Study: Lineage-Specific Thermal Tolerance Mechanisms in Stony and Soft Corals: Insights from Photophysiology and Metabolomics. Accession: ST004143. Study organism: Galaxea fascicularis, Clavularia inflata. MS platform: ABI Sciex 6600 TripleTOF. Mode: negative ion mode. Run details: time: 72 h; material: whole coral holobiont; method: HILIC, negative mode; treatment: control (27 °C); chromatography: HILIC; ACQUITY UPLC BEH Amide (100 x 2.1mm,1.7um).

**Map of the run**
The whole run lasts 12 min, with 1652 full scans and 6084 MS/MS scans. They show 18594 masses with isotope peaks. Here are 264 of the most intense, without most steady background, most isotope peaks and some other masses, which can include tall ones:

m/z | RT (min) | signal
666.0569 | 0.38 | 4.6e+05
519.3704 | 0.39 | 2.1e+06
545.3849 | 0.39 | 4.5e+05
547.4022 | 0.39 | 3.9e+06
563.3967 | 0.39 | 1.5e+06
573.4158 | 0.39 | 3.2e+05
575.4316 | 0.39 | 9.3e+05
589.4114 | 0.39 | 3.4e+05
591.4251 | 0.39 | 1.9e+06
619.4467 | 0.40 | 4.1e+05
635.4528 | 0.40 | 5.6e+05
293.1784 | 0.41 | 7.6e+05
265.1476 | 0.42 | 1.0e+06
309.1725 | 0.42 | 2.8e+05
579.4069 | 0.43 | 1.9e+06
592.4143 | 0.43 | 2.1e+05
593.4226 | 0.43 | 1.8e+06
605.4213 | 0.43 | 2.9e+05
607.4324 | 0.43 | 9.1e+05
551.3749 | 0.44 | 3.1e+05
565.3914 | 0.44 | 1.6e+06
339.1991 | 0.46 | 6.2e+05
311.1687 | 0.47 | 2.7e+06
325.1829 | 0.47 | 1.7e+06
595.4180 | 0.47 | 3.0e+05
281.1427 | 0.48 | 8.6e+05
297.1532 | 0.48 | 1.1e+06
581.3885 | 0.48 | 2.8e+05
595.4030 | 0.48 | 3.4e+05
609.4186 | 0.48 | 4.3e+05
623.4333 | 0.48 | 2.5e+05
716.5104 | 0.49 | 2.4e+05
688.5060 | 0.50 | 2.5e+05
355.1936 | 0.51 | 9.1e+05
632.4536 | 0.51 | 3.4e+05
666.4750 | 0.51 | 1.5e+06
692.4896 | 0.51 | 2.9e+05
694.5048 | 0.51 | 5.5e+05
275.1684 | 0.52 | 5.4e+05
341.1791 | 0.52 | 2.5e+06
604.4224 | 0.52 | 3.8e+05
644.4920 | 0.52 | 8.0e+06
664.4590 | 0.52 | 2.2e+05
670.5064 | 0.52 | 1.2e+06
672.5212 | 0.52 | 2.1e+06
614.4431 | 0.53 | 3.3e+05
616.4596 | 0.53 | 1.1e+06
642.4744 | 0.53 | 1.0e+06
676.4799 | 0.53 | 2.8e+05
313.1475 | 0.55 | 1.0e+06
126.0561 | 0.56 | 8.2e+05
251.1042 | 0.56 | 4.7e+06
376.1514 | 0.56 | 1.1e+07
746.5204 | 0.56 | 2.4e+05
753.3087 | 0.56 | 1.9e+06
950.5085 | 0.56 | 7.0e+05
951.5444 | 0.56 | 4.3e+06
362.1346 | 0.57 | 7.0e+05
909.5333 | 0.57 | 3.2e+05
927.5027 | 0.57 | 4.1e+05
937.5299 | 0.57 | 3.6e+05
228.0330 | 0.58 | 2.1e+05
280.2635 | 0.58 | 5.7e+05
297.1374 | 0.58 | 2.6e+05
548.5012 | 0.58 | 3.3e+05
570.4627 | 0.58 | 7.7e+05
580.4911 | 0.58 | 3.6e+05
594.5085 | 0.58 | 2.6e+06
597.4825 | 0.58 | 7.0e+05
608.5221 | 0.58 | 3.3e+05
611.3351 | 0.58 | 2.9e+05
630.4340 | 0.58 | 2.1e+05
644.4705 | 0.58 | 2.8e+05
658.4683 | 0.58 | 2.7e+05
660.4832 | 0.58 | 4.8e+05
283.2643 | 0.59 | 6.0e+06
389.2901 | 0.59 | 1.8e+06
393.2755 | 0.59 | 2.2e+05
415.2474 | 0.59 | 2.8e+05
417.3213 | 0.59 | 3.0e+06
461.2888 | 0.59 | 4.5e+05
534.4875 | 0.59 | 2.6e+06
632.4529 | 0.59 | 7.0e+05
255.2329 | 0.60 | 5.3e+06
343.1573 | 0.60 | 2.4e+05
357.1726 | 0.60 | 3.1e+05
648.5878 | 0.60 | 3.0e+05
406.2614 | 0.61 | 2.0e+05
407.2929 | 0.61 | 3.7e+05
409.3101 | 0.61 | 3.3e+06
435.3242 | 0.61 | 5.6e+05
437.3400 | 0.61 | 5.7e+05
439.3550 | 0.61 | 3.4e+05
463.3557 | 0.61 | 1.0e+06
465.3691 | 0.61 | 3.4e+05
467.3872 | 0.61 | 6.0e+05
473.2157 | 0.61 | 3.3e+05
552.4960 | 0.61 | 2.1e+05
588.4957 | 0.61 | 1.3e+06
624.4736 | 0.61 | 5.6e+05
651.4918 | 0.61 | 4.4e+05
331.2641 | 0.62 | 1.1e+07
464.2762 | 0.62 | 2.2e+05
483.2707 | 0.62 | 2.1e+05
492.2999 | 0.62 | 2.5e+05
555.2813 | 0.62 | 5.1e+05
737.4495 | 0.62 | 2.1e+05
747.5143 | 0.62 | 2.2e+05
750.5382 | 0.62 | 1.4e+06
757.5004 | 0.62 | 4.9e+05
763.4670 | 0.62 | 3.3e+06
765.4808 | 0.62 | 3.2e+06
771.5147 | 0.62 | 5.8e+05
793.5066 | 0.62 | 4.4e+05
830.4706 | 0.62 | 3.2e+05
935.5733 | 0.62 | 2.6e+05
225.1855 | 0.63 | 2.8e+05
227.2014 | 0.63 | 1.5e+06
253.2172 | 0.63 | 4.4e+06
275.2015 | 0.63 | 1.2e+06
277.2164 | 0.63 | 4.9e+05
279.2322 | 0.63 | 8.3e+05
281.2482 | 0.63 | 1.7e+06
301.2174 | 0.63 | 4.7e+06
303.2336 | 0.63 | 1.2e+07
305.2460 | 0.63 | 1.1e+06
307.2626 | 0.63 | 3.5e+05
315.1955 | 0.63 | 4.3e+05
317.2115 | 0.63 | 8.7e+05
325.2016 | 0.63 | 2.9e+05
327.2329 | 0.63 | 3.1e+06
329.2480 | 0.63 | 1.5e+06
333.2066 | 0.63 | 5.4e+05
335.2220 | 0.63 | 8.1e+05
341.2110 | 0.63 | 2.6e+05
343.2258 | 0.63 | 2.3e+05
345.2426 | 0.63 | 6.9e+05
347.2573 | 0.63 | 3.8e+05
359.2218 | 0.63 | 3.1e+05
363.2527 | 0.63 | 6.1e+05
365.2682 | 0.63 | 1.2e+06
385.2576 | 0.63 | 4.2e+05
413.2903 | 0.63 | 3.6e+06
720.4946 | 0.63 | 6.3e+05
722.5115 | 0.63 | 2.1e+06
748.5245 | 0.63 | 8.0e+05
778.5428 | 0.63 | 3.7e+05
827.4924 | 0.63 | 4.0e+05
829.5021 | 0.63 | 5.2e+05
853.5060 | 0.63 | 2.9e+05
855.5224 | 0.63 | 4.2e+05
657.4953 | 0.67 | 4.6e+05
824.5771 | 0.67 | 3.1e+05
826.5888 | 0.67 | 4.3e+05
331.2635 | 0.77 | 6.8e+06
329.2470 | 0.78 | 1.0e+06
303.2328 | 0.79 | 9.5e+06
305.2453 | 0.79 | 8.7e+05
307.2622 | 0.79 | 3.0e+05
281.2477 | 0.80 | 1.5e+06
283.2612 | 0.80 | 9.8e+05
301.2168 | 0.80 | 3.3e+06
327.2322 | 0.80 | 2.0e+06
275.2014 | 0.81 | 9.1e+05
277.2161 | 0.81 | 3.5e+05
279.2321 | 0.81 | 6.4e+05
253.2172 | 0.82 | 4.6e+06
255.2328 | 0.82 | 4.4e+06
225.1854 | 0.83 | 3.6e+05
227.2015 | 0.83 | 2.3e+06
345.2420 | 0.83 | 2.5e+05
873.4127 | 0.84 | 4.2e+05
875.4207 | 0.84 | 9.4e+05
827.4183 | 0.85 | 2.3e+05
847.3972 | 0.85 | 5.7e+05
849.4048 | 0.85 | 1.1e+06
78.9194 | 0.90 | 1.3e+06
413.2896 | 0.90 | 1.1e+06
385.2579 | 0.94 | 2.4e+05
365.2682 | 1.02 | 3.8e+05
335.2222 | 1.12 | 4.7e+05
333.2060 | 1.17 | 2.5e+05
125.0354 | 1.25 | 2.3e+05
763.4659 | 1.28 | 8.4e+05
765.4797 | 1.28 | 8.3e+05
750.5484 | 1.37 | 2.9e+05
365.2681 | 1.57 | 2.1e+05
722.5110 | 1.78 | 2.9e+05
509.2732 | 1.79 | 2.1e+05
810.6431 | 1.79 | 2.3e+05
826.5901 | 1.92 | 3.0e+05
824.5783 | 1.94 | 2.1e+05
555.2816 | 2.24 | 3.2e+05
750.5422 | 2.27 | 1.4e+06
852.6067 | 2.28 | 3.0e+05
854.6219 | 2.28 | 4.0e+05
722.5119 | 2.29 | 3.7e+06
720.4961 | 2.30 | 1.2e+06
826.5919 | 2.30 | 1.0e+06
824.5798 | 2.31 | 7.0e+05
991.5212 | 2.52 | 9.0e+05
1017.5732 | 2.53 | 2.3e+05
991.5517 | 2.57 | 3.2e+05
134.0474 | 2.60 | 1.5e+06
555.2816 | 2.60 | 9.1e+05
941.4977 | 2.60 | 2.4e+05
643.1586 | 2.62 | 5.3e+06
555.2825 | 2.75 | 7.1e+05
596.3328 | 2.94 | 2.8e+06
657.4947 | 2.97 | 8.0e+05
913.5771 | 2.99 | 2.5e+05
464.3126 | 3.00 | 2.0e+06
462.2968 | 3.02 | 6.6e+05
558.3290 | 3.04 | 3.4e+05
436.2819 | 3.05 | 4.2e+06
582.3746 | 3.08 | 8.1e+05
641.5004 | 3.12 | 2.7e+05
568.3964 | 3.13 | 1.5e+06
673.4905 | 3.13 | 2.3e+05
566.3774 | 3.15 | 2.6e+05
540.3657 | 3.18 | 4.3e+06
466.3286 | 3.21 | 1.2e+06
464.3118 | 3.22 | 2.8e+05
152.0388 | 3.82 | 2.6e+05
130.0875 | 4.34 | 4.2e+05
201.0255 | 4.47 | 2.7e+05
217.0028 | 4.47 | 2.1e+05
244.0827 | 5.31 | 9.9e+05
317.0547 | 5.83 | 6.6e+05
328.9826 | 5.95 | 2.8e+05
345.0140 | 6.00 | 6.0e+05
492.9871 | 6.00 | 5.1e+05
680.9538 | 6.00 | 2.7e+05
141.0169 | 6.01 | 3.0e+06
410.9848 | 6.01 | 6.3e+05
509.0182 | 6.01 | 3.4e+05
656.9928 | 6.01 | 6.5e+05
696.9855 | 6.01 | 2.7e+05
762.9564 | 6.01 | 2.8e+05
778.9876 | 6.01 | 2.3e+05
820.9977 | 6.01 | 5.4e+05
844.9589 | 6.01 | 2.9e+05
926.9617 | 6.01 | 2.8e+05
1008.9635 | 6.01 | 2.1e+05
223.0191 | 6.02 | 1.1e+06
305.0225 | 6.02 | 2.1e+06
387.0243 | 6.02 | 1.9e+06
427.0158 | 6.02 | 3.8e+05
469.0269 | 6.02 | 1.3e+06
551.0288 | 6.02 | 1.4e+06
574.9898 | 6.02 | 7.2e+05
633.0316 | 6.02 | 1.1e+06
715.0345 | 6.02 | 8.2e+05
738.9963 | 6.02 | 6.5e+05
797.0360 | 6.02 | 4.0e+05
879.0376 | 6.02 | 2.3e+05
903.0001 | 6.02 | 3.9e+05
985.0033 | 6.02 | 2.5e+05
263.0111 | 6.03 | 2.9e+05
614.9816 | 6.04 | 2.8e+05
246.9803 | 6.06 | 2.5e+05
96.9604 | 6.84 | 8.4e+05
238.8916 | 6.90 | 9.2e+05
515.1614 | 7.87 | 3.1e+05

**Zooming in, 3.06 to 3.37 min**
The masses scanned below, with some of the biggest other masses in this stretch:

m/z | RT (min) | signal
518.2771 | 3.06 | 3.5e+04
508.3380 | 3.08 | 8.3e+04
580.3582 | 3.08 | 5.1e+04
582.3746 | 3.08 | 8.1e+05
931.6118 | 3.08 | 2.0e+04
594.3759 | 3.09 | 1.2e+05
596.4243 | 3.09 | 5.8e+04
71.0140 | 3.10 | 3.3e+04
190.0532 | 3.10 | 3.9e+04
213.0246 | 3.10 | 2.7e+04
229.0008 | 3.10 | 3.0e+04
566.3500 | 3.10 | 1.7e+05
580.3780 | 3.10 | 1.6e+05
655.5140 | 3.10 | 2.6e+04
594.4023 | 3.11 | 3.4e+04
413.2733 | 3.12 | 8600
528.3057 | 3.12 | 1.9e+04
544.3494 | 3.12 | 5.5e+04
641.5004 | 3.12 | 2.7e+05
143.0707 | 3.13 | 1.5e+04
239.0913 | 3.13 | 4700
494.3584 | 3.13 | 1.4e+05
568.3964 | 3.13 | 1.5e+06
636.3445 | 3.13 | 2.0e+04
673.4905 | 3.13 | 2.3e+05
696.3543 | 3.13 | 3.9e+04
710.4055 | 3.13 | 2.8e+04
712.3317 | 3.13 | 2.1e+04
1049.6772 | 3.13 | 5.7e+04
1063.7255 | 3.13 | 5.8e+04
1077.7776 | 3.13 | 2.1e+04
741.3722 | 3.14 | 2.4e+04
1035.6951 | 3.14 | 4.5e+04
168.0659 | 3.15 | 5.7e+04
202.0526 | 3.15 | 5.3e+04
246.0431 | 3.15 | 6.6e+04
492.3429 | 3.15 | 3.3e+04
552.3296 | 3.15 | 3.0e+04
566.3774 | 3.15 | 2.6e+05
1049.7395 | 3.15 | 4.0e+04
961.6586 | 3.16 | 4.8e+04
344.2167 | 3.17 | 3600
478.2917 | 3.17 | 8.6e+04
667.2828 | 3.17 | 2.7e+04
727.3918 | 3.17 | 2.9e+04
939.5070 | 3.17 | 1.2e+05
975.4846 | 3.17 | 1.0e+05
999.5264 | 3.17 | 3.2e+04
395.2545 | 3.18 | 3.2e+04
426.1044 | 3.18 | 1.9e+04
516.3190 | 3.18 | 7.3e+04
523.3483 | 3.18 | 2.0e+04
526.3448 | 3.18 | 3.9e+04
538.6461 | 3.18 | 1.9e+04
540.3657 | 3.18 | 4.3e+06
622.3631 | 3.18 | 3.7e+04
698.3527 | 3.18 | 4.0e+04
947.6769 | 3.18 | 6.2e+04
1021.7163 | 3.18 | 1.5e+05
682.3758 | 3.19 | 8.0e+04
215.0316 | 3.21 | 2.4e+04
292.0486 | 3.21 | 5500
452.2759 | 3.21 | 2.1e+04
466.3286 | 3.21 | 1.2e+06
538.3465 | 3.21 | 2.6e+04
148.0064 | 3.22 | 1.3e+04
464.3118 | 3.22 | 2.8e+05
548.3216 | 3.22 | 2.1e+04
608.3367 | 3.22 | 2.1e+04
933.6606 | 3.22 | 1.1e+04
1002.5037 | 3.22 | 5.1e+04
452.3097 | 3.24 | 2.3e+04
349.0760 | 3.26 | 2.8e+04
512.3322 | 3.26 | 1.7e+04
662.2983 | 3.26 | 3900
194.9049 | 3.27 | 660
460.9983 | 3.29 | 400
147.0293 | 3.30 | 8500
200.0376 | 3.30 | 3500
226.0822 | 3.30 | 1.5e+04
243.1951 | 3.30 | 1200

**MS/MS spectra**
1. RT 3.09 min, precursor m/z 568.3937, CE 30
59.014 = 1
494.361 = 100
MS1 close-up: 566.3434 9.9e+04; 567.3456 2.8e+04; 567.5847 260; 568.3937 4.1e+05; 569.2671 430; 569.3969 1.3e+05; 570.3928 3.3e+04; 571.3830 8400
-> Likely formula C26H56NO6P ([M+CH3COO]-, ion C28H59NO8P-). Class: Glycerophospholipids.
Fragment ions:
- 494.361: C25H53NO6P- (C3H6O2 lost)

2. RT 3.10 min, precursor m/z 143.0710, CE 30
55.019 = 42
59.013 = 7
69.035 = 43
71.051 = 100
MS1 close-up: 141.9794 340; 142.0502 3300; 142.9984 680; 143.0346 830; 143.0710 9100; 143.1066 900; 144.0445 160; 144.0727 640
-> Composition C7H11O3-; not identified further.
Fragment ions:
- 55.019: C3H3O- (C4H8O2 lost)
- 59.013: C2H3O2- (C5H8O lost)
- 69.035: C4H5O- (C3H6O2 lost)
- 71.051: C4H7O- (C3H4O2 lost)

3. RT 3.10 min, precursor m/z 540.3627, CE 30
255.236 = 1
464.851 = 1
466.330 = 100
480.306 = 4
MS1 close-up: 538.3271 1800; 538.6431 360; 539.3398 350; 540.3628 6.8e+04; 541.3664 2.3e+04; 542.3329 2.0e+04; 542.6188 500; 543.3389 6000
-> Tentative composition C26H55NO8P-. Class: Glycerophospholipids. A better scan would help confirm this.
Fragment ions:
- 466.330: C23H49NO6P- (C3H6O2 lost)
- 480.306: C23H47NO7P- (C3H8O lost)

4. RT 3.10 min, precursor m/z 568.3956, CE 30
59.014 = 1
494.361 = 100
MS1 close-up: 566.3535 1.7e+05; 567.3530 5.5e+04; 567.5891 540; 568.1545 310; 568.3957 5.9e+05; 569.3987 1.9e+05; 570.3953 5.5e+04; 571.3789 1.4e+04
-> Likely formula C26H56NO6P ([M+CH3COO]-, ion C28H59NO8P-). Class: Glycerophospholipids.
Fragment ions:
- 494.361: C25H53NO6P- (C3H6O2 lost)

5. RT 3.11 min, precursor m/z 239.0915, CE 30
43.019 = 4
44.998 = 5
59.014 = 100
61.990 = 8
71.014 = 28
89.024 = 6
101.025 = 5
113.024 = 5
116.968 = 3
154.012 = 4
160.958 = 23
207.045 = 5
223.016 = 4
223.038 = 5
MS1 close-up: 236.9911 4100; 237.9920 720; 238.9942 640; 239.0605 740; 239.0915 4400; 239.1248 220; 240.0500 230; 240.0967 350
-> Tentative composition C12H15O5-.
Fragment ions:
- 43.019: C2H3O- (C10H12O4 lost)
- 44.998: CHO2- (C11H14O3 lost)
- 59.014: C2H3O2- (C10H12O3 lost)
- 71.014: C3H3O2- (C9H12O3 lost)
- 89.024: C3H5O3- (C9H10O2 lost)
- 101.025: C4H5O3- (C8H10O2 lost)
- 113.024: C5H5O3- (C7H10O2 lost)

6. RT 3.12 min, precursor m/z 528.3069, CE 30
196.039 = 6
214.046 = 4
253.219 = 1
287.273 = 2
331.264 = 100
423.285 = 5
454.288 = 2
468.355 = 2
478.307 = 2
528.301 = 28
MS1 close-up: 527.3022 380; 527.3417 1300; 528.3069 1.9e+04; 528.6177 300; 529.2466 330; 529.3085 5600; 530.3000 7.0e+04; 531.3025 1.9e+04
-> Level 3: LPE 22:4 | C27H48NO7P | [M-H]-.
Fragment ions:
- 331.264: C22H35O2- (C5H12NO5P lost)
- 423.285: C21H44O6P- (C6H3NO lost)

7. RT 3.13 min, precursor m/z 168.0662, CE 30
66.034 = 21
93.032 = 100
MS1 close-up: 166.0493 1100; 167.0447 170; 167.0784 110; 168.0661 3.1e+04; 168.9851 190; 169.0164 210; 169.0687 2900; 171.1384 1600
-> Composition C8H10NO3-; not identified further. A better scan would help confirm this. Some main peaks are unassigned, so the spectrum may be mixed.

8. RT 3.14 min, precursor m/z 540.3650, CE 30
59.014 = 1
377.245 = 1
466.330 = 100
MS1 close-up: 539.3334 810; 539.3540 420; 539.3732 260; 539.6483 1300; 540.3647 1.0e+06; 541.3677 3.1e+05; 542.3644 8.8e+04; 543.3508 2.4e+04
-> Tentative composition C26H55NO8P-. Class: Glycerophospholipids.
Fragment ions:
- 466.330: C23H49NO6P- (C3H6O2 lost)

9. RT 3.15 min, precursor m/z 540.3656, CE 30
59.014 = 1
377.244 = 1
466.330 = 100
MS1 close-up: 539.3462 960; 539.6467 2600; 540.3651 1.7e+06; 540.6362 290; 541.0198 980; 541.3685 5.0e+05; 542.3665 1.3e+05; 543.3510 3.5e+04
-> A weak lead: LPC O-16:0, C24H52NO6P, [M+CH3COO]-.
Fragment ions:
- 466.330: C23H49NO6P- (C3H6O2 lost)

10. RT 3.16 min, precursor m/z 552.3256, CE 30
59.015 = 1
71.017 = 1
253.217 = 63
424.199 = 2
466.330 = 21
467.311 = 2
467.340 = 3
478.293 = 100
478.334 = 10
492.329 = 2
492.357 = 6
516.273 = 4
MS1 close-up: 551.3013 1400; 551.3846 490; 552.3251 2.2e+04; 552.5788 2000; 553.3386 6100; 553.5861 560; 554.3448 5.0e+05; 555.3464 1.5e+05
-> Ranked ion formulas (unconfirmed): C32H46N3O3S- 0.14. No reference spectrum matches.

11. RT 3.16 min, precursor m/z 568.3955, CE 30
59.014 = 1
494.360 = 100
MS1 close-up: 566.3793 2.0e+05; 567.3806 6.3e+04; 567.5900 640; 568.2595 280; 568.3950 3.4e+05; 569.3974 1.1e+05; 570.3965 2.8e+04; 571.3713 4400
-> Likely formula C26H56NO6P ([M+CH3COO]-, ion C28H59NO8P-). Class: Glycerophospholipids.
Fragment ions:
- 494.360: C25H53NO6P- (C3H6O2 lost)

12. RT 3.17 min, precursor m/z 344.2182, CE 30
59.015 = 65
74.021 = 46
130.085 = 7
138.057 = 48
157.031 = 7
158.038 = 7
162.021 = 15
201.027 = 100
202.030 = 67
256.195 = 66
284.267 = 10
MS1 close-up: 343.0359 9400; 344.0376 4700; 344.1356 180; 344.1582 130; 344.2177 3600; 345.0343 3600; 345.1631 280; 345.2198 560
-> Composition C16H30N3O5-; not identified further. A better scan would help confirm this. Some main peaks are unassigned, so the spectrum may be mixed. The spectrum may be mixed.

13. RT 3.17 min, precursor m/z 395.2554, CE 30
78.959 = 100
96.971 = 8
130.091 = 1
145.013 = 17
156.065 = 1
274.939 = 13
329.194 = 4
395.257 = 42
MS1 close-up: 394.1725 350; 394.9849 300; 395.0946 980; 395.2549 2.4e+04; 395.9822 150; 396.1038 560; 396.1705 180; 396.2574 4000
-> Likely formula C19H41O6P ([M-H]-, ion C19H40O6P-). Class: Glycerophospholipids.
Fragment ions:
- 78.959: O3P-
- 395.257: C19H40O6P- (precursor)

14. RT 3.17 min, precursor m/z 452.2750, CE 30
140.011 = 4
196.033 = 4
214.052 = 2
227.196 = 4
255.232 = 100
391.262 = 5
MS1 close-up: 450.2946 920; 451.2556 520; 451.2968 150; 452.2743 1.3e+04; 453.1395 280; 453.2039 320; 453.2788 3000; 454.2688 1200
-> Lipid: LPE 16:0 (C21H44NO7P, [M-H]-).
Fragment ions:
- 140.011: C2H7NO4P-
- 255.232: C16H31O2- (C5H12NO5P lost)
- 391.262: C20H40O5P- (CH3NO2 lost)

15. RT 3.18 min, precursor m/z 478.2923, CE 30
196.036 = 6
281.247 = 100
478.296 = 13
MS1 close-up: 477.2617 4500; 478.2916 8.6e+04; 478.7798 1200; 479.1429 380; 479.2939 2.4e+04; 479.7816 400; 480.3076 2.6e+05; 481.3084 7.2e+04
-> A weak lead: LPE 18:1, C23H46NO7P, [M-H]-.
Fragment ions:
- 281.247: C18H33O2- (C5H12NO5P lost)
- 478.296: C23H45NO7P- (precursor)

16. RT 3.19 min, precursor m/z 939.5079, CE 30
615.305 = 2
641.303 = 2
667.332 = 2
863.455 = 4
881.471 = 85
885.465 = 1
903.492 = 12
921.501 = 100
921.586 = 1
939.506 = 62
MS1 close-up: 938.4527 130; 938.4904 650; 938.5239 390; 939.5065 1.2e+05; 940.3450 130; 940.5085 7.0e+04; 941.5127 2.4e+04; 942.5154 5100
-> Losses from the precursor: H2O to 921.501, 2 H2O to 903.492. No confident formula. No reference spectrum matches.

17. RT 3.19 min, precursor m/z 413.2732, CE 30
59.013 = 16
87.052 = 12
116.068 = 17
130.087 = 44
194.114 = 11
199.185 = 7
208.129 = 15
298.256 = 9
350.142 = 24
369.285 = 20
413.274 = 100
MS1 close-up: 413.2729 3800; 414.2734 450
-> Losses from the precursor: CO2 to 369.285. Low-mass fragments fit 59.013 C2H3O2-. No confident formula. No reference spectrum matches.

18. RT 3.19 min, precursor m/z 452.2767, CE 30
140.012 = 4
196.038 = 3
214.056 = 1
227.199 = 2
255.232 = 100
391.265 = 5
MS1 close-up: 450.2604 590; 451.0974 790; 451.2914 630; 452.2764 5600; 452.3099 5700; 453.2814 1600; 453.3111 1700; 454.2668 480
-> Probably LPE 16:0, C21H44NO7P, as [M-H]-. The spectrum may be mixed.
Fragment ions:
- 140.012: C2H7NO4P-
- 255.232: C16H31O2- (C5H12NO5P lost)

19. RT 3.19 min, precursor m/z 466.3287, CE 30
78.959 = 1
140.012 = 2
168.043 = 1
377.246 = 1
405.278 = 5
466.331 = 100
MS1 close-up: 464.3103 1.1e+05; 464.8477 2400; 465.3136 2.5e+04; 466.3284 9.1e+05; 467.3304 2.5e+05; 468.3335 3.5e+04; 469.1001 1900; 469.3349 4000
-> A weak lead: LPE O-18:0, C23H50NO6P, [M-H]-.
Fragment ions:
- 78.959: O3P-
- 140.012: C2H7NO4P-
- 168.043: C4H11NO4P-
- 377.246: C19H38O5P- (C4H11NO lost)
- 405.278: C21H42O5P- (C2H7NO lost)
- 466.331: C23H49NO6P- (precursor)

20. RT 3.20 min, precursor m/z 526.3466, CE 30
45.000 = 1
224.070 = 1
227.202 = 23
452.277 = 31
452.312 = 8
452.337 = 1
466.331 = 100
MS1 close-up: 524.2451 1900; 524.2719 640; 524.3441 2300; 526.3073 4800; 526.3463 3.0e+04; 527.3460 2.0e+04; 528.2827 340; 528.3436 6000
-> No confident formula. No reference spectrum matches.

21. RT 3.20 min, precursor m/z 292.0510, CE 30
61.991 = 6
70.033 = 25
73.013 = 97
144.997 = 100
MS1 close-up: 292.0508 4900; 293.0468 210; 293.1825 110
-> Likely formula C9H13NO5S ([M+HCOO]-, ion C10H14NO7S-). This ion alone may not settle the call.
Fragment ions:
- 73.013: C3H5S-
- 144.997: C5H5O3S- (C5H9NO4 lost)

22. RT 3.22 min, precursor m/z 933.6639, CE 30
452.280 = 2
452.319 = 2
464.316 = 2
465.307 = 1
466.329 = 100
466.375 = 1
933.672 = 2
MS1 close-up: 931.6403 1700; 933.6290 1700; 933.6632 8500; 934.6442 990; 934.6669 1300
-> Appears at about the same time as scan 19, and the two masses fit one molecule, C23H50NO6P, as [M-H]- there and [2M-H]- here. So this ion is probably C46H99N2O12P2-.

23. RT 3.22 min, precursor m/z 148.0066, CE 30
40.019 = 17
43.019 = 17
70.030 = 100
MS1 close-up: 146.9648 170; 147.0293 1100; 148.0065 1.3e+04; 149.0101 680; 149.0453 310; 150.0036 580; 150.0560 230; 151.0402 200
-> Likely formula C4H7NO3S ([M-H]-, ion C4H6NO3S-).
Fragment ions:
- 40.019: C2H2N- (C2H4O3S lost)
- 43.019: C2H3O- (C2H3NO2S lost)
- 70.030: C3H4NO- (CH2O2S lost)

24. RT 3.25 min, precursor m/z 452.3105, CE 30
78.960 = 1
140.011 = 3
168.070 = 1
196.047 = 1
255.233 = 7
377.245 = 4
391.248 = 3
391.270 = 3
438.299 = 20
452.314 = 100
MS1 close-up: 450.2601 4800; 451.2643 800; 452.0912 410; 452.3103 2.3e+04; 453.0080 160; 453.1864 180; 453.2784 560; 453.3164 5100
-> Ranked ion formulas (unconfirmed): C22H47NO6P- 0.35; C24H42N3O5- 0.35. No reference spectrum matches.

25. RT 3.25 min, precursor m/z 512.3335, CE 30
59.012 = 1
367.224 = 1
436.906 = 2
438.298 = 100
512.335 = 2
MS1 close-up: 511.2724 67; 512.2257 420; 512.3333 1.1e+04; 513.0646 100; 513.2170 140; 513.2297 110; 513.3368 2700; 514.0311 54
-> Tentative composition C24H51NO8P-. This ion alone may not settle the call.
Fragment ions:
- 438.298: C21H45NO6P- (C3H6O2 lost)
- 512.335: C24H51NO8P- (precursor)

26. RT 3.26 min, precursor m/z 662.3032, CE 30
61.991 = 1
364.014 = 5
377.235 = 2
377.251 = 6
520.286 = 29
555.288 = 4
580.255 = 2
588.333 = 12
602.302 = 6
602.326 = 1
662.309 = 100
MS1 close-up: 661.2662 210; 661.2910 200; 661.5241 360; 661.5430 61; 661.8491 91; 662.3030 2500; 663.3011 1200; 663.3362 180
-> Ranked ion formulas (unconfirmed): C34H49NO10P- 0.21. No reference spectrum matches.

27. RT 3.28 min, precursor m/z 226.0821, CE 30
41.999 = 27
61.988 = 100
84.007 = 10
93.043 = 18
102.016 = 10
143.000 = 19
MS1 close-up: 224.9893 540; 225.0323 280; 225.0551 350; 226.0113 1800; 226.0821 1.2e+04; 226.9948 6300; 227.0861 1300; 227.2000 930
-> Composition C9H12N3O4-; not identified further.
Fragment ions:
- 41.999: CNO- (C8H12N2O3 lost)

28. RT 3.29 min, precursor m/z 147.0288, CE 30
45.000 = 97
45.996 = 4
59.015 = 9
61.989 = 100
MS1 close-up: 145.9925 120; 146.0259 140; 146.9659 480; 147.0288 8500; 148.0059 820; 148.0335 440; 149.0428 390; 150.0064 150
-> Tentative composition C5H7O5-. A better scan would help confirm this. Some main peaks are unassigned, so the spectrum may be mixed.

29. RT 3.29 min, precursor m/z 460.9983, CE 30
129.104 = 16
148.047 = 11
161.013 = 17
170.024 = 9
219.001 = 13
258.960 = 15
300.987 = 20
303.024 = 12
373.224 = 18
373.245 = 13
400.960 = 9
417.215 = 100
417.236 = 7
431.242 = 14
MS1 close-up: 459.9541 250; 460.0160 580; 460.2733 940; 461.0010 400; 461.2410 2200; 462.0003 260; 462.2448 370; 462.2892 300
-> Low-mass fragments fit 129.104 C6H13N2O-. No confident formula. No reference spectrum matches. The spectrum may be mixed.

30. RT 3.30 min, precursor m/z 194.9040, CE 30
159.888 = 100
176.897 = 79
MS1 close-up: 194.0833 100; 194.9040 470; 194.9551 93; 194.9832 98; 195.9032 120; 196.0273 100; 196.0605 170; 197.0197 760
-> Likely inorganic or metal-containing ion.

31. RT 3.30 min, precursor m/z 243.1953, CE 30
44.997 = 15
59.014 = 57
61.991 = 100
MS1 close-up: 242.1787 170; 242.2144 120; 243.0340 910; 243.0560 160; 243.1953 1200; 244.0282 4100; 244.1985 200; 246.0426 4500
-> Composition C14H27O3-; not identified further. Some main peaks are unassigned, so the spectrum may be mixed. The spectrum may be mixed.

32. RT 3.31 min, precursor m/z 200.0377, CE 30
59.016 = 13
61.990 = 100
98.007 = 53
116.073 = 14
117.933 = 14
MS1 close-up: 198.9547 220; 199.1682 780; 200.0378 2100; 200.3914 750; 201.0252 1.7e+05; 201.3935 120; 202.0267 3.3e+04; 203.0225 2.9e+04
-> Tentative composition C8H10NO3S-. Some main peaks are unassigned, so the spectrum may be mixed.

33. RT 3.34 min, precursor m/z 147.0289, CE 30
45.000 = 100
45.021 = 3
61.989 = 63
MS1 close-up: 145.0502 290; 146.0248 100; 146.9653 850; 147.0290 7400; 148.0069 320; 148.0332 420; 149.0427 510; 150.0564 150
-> Tentative composition C5H7O5-. A better scan would help confirm this. Some main peaks are unassigned, so the spectrum may be mixed.

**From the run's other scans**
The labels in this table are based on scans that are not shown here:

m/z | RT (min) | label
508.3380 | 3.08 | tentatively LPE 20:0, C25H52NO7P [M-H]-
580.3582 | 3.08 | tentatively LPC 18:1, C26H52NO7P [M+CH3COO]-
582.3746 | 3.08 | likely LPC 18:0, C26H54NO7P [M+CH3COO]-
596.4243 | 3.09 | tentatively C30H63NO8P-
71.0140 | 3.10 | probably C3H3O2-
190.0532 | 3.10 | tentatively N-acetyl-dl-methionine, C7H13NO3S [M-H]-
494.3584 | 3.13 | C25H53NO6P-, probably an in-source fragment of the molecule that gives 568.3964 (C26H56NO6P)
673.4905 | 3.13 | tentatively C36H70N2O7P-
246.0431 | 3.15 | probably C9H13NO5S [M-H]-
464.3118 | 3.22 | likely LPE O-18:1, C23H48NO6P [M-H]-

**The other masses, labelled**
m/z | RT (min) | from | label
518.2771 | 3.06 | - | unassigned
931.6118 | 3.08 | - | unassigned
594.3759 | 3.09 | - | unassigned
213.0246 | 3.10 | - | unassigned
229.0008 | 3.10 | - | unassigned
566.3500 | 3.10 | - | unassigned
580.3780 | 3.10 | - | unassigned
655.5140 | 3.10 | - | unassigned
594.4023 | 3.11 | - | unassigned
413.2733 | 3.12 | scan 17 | unassigned
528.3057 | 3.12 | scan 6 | LPE 22:4, C27H48NO7P [M-H]-
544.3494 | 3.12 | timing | probably [M+Cl]- of the molecule that gives 568.3964 (C26H56NO6P)
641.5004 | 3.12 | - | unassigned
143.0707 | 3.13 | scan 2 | C7H11O3-
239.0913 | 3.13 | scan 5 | tentatively C12H15O5-
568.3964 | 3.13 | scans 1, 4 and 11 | probably C26H56NO6P [M+CH3COO]-
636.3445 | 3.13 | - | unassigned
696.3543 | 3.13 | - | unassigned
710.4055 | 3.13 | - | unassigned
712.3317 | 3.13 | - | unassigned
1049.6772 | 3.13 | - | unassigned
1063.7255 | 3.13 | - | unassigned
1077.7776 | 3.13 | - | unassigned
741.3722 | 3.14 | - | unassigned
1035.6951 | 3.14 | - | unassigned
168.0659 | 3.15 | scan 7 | probably C8H10NO3- (the spectrum may be mixed)
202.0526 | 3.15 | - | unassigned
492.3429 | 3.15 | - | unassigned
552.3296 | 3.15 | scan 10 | unassigned
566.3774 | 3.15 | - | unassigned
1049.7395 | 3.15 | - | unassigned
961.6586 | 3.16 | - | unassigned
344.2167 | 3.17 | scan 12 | probably C16H30N3O5- (the spectrum may be mixed)
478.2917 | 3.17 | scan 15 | tentatively LPE 18:1, C23H46NO7P [M-H]-
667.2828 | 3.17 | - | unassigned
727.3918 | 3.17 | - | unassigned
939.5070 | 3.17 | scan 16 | unassigned
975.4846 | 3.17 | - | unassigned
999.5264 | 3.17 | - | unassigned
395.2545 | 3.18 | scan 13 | probably C19H41O6P [M-H]-
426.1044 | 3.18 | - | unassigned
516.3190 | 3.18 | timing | probably [M+Cl]- of the molecule that gives 540.3657 (tentatively LPC O-16:0)
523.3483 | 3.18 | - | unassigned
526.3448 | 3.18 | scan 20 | unassigned
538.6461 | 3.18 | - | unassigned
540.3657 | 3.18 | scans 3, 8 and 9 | tentatively LPC O-16:0, C24H52NO6P [M+CH3COO]-
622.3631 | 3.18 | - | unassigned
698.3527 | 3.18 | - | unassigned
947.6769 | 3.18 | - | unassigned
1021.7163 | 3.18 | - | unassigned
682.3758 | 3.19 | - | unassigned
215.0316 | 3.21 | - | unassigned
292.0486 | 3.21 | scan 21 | probably C9H13NO5S [M+HCOO]-
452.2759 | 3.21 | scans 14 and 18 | LPE 16:0, C21H44NO7P [M-H]-
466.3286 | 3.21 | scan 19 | tentatively LPE O-18:0, C23H50NO6P [M-H]-
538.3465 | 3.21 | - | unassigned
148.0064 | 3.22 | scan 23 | probably C4H7NO3S [M-H]-
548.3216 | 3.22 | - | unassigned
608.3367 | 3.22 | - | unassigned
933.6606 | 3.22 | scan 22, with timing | probably [2M-H]- of the molecule that gives 466.3286 (tentatively LPE O-18:0)
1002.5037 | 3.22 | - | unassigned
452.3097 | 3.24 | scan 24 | unassigned
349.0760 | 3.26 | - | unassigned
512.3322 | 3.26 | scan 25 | tentatively C24H51NO8P-
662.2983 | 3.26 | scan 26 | unassigned
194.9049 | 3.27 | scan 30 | probably an inorganic or metal-containing ion
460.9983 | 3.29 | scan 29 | unassigned
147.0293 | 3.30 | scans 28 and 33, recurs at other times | tentatively C5H7O5- (the spectrum may be mixed) (perhaps background, or a peak's tail)
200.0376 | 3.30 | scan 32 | tentatively C8H10NO3S- (the spectrum may be mixed)
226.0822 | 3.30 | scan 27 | C9H12N3O4-
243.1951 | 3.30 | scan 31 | probably C14H27O3- (the spectrum may be mixed)

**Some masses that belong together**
- At 3.13 min, 3 masses probably come from one molecule, C26H56NO6P: 568.3964 [M+CH3COO]-, 544.3494 [M+Cl]- and 494.3584 fragment.
- At 3.18 min, 2 masses probably come from one molecule, tentatively LPC O-16:0 (C24H52NO6P): 540.3657 [M+CH3COO]- and 516.3190 [M+Cl]-.
- At 3.21 min, 2 masses probably come from one molecule, tentatively LPE O-18:0 (C23H50NO6P): 466.3286 [M-H]- and 933.6606 [2M-H]-.